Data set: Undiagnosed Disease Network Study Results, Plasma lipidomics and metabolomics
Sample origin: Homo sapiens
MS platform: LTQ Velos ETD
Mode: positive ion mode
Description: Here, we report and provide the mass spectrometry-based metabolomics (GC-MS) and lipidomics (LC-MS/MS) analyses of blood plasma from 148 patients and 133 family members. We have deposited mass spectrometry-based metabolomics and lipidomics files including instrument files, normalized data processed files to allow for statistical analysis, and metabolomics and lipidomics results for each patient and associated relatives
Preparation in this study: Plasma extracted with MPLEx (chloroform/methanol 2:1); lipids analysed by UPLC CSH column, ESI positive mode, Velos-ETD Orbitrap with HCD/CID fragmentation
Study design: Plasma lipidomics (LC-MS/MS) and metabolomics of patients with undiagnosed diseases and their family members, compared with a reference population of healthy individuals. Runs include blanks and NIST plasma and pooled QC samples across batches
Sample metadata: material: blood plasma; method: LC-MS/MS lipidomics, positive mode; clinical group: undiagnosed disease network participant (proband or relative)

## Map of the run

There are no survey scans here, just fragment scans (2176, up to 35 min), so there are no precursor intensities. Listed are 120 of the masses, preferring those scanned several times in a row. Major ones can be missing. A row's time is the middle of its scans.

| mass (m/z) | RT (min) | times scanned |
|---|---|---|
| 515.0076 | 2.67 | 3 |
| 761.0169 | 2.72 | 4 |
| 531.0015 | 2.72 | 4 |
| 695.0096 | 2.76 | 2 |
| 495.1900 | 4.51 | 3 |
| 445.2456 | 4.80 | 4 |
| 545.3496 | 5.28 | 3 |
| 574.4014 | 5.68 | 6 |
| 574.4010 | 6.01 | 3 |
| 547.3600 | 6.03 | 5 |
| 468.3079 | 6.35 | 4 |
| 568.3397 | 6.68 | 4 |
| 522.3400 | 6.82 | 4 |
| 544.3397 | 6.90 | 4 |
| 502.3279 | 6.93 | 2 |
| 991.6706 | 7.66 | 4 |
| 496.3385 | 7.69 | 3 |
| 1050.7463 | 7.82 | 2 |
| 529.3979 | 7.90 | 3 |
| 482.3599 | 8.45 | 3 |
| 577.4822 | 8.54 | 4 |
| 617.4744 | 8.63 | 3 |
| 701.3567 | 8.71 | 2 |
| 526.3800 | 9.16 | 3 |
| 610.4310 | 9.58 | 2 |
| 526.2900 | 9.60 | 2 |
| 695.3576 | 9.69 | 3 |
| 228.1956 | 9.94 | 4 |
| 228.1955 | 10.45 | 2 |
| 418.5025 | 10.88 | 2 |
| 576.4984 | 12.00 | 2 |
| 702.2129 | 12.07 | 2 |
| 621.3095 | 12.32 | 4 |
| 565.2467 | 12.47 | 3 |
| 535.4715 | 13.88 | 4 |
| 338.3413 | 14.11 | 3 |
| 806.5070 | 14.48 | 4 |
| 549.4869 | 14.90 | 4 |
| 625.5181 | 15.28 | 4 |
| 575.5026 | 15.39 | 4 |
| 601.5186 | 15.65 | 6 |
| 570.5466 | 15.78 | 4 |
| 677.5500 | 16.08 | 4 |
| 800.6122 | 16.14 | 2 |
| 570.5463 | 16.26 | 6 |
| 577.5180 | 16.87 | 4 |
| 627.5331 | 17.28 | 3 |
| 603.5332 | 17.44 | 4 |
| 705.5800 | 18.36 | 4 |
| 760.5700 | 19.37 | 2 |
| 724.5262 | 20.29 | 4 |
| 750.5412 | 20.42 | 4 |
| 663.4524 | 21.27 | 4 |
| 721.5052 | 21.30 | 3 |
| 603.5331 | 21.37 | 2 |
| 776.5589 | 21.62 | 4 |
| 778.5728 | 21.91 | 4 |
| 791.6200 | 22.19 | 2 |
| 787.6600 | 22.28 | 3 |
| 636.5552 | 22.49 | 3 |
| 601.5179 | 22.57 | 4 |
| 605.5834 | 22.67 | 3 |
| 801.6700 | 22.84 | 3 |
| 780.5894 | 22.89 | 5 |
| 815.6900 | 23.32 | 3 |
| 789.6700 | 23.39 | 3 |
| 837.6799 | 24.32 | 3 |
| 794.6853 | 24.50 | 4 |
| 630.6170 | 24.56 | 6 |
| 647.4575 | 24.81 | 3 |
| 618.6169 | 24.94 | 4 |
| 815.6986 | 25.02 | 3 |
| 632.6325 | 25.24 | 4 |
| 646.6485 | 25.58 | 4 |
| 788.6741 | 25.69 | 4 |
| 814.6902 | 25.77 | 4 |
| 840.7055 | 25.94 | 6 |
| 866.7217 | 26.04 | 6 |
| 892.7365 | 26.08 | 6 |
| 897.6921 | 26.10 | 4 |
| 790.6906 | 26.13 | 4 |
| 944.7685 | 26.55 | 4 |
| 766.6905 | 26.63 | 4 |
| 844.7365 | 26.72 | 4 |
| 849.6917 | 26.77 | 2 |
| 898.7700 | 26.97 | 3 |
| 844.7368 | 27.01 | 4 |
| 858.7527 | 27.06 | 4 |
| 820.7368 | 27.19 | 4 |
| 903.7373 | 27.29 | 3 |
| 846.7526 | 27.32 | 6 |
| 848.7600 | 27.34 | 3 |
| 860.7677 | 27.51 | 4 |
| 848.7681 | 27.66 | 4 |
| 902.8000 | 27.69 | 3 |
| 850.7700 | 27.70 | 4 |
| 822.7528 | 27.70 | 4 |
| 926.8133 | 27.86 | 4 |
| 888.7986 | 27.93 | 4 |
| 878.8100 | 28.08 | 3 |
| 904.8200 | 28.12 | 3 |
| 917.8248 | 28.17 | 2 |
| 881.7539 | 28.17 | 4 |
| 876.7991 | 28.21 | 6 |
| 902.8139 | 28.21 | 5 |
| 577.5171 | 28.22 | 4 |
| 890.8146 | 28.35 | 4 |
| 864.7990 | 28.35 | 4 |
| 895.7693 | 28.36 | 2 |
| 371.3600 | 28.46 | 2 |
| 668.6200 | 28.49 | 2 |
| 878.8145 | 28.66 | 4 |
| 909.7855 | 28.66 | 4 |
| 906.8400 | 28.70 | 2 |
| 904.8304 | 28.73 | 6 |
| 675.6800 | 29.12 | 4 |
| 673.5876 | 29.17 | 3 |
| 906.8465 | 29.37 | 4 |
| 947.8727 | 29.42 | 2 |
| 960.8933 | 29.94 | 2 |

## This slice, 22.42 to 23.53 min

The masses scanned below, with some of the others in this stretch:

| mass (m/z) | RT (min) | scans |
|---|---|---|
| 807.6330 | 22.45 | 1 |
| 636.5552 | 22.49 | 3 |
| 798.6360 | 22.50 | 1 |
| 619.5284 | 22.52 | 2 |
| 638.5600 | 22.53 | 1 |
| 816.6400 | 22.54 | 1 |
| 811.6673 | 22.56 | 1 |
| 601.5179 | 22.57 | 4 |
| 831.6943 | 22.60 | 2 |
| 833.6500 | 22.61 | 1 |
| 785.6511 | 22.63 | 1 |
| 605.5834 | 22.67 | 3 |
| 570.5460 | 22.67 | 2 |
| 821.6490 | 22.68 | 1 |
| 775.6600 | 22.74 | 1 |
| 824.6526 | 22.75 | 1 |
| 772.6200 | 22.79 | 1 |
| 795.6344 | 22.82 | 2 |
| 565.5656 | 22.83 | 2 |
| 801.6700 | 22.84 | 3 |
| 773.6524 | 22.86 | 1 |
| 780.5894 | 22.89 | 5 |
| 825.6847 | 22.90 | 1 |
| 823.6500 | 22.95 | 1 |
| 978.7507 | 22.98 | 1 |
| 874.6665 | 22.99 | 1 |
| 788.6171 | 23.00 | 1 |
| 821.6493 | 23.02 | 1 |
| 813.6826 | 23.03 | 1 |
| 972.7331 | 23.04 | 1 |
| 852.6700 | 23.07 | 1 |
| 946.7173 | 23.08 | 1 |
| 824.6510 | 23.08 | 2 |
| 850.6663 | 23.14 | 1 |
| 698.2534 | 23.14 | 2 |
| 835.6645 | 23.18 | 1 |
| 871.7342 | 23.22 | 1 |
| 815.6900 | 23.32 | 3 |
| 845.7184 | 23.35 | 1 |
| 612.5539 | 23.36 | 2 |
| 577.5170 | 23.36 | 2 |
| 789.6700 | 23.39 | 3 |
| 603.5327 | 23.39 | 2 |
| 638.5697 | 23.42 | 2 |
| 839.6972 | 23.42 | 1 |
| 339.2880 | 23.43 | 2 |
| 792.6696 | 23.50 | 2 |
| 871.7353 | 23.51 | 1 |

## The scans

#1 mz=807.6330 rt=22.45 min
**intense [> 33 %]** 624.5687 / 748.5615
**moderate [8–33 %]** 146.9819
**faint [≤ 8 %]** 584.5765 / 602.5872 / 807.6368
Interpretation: Tentatively the lipid SM 40:2;O2 (C45H89N2O6P, [M+Na]+).
Peaks:
146.9819: C2H5NaO4P+
748.5615: C42H80NNaO6P+ (loss of C3H9N)
807.6368: C45H89N2NaO6P+ (precursor)

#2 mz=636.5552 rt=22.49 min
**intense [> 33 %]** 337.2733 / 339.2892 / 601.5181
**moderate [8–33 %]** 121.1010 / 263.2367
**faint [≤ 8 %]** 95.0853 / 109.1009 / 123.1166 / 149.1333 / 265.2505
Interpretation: [M+NH4]+ of DG 18:1_18:2, C39H70O5 (rule-based lipid annotation).
Peaks:
95.0853: C7H11+
109.1009: C8H13+
121.1010: C9H13+
123.1166: C9H15+
149.1333: C11H17+
263.2367: C18H31O+
337.2733: C21H37O3+
339.2892: C21H39O3+
601.5181: C39H69O4+ (loss of H2O + NH3)

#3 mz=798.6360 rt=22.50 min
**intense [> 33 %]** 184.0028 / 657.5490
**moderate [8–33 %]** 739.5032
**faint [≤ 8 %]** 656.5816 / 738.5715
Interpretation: Best ion formula, uncertain: C46H89NO7P+.

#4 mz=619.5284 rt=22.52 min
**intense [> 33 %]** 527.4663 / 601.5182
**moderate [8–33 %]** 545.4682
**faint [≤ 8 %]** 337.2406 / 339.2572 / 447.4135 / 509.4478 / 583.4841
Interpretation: Elutes with scan 2, and the two masses fit one molecule, C39H70O5, as [M+NH4]+ there and [M+H]+ here. The ion is then C39H71O5+.
Peaks:
527.4663: C32H63O5+ (loss of C7H8)
601.5182: C39H69O4+ (loss of H2O)

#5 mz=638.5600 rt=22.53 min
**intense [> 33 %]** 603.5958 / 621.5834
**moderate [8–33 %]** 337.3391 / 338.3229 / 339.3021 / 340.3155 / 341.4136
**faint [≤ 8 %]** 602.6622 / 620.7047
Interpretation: Reads as inorganic or metal-containing ion.

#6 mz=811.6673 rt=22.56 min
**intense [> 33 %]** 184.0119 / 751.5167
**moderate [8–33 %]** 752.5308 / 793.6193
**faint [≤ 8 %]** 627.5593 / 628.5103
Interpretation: Best ion formula, uncertain: C47H92N2O6P+. This scan alone may not settle the call.

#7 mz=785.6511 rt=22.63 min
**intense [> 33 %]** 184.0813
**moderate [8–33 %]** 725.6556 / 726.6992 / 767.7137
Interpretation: Best ion formula, uncertain: C45H90N2O6P+.

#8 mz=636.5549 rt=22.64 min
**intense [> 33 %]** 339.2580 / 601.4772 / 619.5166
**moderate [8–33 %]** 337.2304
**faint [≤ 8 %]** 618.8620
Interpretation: Composition C39H74NO5+; not identified further. This scan alone may not settle the call. Much of the strong signal is not assigned to this ion.

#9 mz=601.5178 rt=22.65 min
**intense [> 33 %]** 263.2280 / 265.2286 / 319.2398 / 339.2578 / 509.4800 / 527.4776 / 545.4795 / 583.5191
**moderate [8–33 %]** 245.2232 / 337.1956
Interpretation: Elutes with scan 2, and together they fit one molecule, C39H70O5, as [M+NH4]+ there and [M+H-H2O]+ here. The ion is then C39H69O4+.

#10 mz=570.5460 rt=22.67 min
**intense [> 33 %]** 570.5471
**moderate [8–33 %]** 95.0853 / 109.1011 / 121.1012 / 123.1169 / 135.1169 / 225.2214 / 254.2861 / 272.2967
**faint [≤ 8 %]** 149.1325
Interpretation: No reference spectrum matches. Formula: undetermined. By mass alone: 149.1325 C11H17+, 135.1169 C10H15+, 123.1169 C9H15+, 121.1012 C9H13+, 109.1011 C8H13+, 95.0853 C7H11+.

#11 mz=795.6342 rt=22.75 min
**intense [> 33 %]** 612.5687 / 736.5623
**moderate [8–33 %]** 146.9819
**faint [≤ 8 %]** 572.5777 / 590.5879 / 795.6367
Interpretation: Ion C44H89N2NaO6P+, likely [M+Na]+ of C44H89N2O6P; structure open. Class: Sphingolipids.
Peaks:
146.9819: C2H5NaO4P+
736.5623: C41H80NNaO6P+ (loss of C3H9N)
795.6367: C44H89N2NaO6P+ (precursor)

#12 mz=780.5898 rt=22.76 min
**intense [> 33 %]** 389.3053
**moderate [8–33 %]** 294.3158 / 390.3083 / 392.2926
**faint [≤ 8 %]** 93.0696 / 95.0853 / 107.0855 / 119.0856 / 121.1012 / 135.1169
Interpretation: Composition C45H83NO7P+; not identified further. Class: Glycerophospholipids.
Peaks:
93.0696: C7H9+
95.0853: C7H11+
107.0855: C8H11+
119.0856: C9H11+
121.1012: C9H13+
294.3158: C20H40N+
389.3053: C25H41O3+
392.2926: C20H43NO4P+

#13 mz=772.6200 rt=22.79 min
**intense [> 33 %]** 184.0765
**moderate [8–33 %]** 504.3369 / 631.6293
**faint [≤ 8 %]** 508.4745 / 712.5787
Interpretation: Probably PC O-36:2, C44H86NO7P, as [M+H]+. This scan alone may not settle the call.
Peaks:
184.0765: C12H10NO+

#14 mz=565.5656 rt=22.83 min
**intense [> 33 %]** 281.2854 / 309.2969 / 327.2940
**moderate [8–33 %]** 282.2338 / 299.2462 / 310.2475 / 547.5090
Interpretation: Composition C36H73N2O2+; not identified further. This scan alone may not settle the call. Much of the strong signal is not assigned to this ion.

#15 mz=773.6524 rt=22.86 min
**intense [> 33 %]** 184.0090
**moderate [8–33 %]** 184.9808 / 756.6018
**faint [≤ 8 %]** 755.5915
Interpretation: Appears at about the same time as scan 11, and together they fit one molecule, C44H89N2O6P, as [M+Na]+ there and [M+H]+ here. The ion is then C44H90N2O6P+.

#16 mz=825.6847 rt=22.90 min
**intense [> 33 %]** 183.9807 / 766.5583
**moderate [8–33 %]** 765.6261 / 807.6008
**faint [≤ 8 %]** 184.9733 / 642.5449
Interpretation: Best ion formula, uncertain: C48H94N2O6P+. This scan alone may not settle the call.

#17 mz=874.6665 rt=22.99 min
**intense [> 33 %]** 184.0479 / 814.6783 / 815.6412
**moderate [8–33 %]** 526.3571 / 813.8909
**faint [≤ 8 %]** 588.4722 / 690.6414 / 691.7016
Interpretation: Best ion formula, uncertain: C52H93NO7P+. This scan alone may not settle the call.

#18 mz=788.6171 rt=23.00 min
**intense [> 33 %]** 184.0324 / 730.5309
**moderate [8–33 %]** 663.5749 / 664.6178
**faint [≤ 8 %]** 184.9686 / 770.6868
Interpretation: Best ion formula, uncertain: C44H87NO8P+. This scan alone may not settle the call.

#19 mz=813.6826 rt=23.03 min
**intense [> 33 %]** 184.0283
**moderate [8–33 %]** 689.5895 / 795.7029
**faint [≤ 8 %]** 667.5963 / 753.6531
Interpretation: Best ion formula, uncertain: C47H94N2O6P+. This scan alone may not settle the call.
Peaks:
184.0283: C8H9O3P+•

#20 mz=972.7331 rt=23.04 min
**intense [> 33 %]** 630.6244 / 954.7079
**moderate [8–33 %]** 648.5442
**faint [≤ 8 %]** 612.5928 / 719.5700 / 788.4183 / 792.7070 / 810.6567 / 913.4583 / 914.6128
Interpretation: Best ion formula, uncertain: C54H102NO13+. This scan alone may not settle the call.

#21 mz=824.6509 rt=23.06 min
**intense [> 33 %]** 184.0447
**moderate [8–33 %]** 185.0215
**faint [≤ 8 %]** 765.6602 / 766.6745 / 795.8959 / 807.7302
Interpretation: Best ion formula, uncertain: C48H91NO7P+. This scan alone may not settle the call.

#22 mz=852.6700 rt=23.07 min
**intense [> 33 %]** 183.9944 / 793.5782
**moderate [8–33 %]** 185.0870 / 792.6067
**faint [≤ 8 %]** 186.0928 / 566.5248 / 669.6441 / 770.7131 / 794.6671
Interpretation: Best ion formula, uncertain: C50H93NO7P+. The selected precursor is its M+2 isotope peak.

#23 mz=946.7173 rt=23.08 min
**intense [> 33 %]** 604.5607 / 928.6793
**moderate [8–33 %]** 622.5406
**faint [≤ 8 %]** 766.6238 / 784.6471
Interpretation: Best ion formula, uncertain: C52H100NO13+. This scan alone may not settle the call.

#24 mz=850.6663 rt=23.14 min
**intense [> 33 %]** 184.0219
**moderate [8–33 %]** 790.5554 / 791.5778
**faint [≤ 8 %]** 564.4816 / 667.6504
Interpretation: Best ion formula, uncertain: C50H93NO7P+. This scan alone may not settle the call. Much of the strong signal is not assigned to this ion.

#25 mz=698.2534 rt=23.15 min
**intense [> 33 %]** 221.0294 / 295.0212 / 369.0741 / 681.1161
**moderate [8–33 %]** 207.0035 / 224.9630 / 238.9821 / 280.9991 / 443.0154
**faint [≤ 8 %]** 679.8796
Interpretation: Reads as siloxane background ion. This scan alone may not settle the call.

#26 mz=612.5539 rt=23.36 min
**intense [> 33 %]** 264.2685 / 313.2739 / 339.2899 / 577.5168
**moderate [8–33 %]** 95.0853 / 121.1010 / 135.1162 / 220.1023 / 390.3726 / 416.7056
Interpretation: Composition C37H74NO5+; not identified further. Class: Glycerolipids.
Peaks:
95.0853: C7H11+
121.1010: C9H13+
135.1162: C10H15+
264.2685: C18H34N+
313.2739: C19H37O3+
339.2899: C21H39O3+
577.5168: C37H69O4+ (loss of H2O + NH3)

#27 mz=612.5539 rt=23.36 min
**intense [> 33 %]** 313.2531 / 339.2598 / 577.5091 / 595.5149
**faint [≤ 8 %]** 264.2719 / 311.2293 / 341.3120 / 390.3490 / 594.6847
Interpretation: Composition C37H74NO5+; not identified further.

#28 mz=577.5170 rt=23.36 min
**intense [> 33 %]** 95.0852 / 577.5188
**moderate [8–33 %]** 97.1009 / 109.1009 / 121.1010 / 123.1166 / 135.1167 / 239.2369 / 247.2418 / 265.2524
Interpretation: Composition C37H69O4+; not identified further. Class: Glycerolipids.
Peaks:
95.0852: C7H11+
97.1009: C7H13+
109.1009: C8H13+
121.1010: C9H13+
123.1166: C9H15+
135.1167: C10H15+
239.2369: C16H31O+
247.2418: C18H31+
265.2524: C18H33O+
577.5188: C37H69O4+ (precursor)

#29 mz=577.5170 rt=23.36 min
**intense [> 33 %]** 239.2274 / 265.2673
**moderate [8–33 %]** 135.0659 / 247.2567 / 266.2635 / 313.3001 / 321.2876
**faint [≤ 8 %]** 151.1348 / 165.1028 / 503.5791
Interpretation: Composition C37H69O4+; not identified further. This scan alone may not settle the call. Much of the strong signal is not assigned to this ion.

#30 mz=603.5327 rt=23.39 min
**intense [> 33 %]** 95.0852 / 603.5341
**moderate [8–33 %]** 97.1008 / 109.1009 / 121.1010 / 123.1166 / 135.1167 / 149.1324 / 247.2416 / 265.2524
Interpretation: Ion C39H71O4+, likely [M+H-H2O]+ of C39H72O5; structure open. Class: Glycerolipids.
Peaks:
95.0852: C7H11+
97.1008: C7H13+
109.1009: C8H13+
121.1010: C9H13+
123.1166: C9H15+
135.1167: C10H15+
149.1324: C11H17+
247.2416: C18H31+
265.2524: C18H33O+
603.5341: C39H71O4+ (precursor)

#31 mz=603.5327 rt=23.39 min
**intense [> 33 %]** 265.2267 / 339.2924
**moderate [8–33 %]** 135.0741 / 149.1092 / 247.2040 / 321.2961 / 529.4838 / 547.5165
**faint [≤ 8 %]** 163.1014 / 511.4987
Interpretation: Composition C39H71O4+; not identified further. This scan alone may not settle the call.

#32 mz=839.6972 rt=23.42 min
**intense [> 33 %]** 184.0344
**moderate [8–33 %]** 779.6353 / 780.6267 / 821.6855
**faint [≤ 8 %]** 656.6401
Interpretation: Best ion formula, uncertain: C49H96N2O6P+. This scan alone may not settle the call. Much of the strong signal is not assigned to this ion.

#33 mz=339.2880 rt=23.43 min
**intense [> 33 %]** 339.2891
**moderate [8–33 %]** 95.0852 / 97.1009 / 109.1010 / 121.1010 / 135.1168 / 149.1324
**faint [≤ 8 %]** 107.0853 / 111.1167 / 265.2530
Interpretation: Composition C21H39O3+; not identified further.
Peaks:
95.0852: C7H11+
97.1009: C7H13+
107.0853: C8H11+
109.1010: C8H13+
111.1167: C8H15+
121.1010: C9H13+
135.1168: C10H15+
149.1324: C11H17+
265.2530: C18H33O+ (loss of C3H6O2)
339.2891: C21H39O3+ (precursor)

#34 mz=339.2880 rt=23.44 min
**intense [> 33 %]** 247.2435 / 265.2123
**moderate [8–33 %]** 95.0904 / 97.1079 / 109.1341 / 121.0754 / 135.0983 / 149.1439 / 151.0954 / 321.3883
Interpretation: Best ion formula, uncertain: C21H39O3+. This scan alone may not settle the call. Much of the strong signal is not assigned to this ion.

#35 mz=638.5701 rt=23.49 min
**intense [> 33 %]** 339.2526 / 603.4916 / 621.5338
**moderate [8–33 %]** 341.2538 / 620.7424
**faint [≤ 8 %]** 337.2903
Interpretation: Best ion formula, uncertain: C39H76NO5+. This scan alone may not settle the call.

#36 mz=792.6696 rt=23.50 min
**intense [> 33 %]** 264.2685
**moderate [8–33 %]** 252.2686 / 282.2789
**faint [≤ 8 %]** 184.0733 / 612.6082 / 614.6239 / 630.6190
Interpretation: Probably HexCer 42:2;O2, C48H91NO8, as [M+H-H2O]+.
Peaks:
252.2686: C17H34N+
264.2685: C18H34N+
282.2789: C18H36NO+
614.6239: C42H80NO+

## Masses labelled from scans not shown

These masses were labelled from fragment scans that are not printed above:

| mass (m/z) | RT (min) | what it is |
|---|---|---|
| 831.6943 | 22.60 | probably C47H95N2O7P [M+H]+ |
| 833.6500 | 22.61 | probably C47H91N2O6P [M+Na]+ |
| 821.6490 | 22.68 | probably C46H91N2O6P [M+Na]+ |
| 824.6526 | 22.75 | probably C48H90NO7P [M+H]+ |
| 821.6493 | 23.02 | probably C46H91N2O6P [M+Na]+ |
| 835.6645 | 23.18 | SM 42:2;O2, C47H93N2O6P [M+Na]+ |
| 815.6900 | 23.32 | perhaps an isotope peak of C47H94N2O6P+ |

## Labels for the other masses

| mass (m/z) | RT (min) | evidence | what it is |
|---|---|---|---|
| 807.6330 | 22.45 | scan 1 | tentatively SM 40:2;O2, C45H89N2O6P [M+Na]+ |
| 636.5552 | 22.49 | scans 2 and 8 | DG 18:1_18:2, C39H70O5 [M+NH4]+ |
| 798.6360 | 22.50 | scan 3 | tentatively C46H89NO7P+ |
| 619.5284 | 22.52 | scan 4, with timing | probably [M+H]+ of the molecule that gives 636.5552 (DG 18:1_18:2) |
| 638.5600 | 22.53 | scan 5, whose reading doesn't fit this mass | not assigned |
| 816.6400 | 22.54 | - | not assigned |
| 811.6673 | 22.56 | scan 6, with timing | probably [M+H]+ of the molecule that gives 833.6500 (C47H91N2O6P) |
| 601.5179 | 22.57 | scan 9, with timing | probably [M+H-H2O]+ of the molecule that gives 636.5552 (DG 18:1_18:2) |
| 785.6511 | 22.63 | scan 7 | tentatively C45H90N2O6P+ |
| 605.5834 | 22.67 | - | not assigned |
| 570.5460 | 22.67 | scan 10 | not assigned |
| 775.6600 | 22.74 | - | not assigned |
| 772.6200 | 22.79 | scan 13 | likely PC O-36:2, C44H86NO7P [M+H]+ |
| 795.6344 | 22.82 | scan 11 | probably C44H89N2O6P [M+Na]+ |
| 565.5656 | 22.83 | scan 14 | probably C36H73N2O2+ (the spectrum may be mixed) |
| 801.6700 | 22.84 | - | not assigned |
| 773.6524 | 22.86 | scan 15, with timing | probably [M+H]+ of the molecule that gives 795.6344 (C44H89N2O6P) |
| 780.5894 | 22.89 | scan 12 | C45H83NO7P+ |
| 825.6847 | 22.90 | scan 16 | tentatively C48H94N2O6P+ |
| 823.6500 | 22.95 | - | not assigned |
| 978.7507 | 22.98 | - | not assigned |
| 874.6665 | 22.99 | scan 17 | tentatively C52H93NO7P+ |
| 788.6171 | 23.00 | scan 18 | tentatively C44H87NO8P+ |
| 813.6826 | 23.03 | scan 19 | tentatively C47H94N2O6P+ |
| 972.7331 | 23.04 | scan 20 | tentatively C54H102NO13+ |
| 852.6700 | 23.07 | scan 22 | perhaps an isotope peak of C50H93NO7P+ |
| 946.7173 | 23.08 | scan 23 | tentatively C52H100NO13+ |
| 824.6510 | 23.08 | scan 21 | tentatively C48H91NO7P+ |
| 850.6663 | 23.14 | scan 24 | tentatively C50H93NO7P+ (the spectrum may be mixed) |
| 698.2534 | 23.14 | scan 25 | probably a siloxane background ion |
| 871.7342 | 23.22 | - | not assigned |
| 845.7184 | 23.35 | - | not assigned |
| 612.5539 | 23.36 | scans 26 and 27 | C37H74NO5+ |
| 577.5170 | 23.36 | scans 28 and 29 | C37H69O4+ |
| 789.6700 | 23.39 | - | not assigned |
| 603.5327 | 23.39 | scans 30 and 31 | probably C39H72O5 [M+H-H2O]+ |
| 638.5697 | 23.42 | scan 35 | tentatively C39H76NO5+ |
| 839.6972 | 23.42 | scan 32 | tentatively C49H96N2O6P+ (the spectrum may be mixed) |
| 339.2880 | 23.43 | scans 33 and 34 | C21H39O3+ |
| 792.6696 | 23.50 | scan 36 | likely HexCer 42:2;O2, C48H91NO8 [M+H-H2O]+ |
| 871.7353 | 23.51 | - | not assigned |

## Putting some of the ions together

- At 22.49 min, 3 masses probably come from one molecule, DG 18:1_18:2 (C39H70O5): 636.5552 [M+NH4]+, 619.5284 [M+H]+ and 601.5179 [M+H-H2O]+.
- At 22.61 min, 2 masses probably come from one molecule, C47H91N2O6P: 833.6500 [M+Na]+ and 811.6673 [M+H]+.
- At 22.82 min, 2 masses probably come from one molecule, C44H89N2O6P: 795.6344 [M+Na]+ and 773.6524 [M+H]+.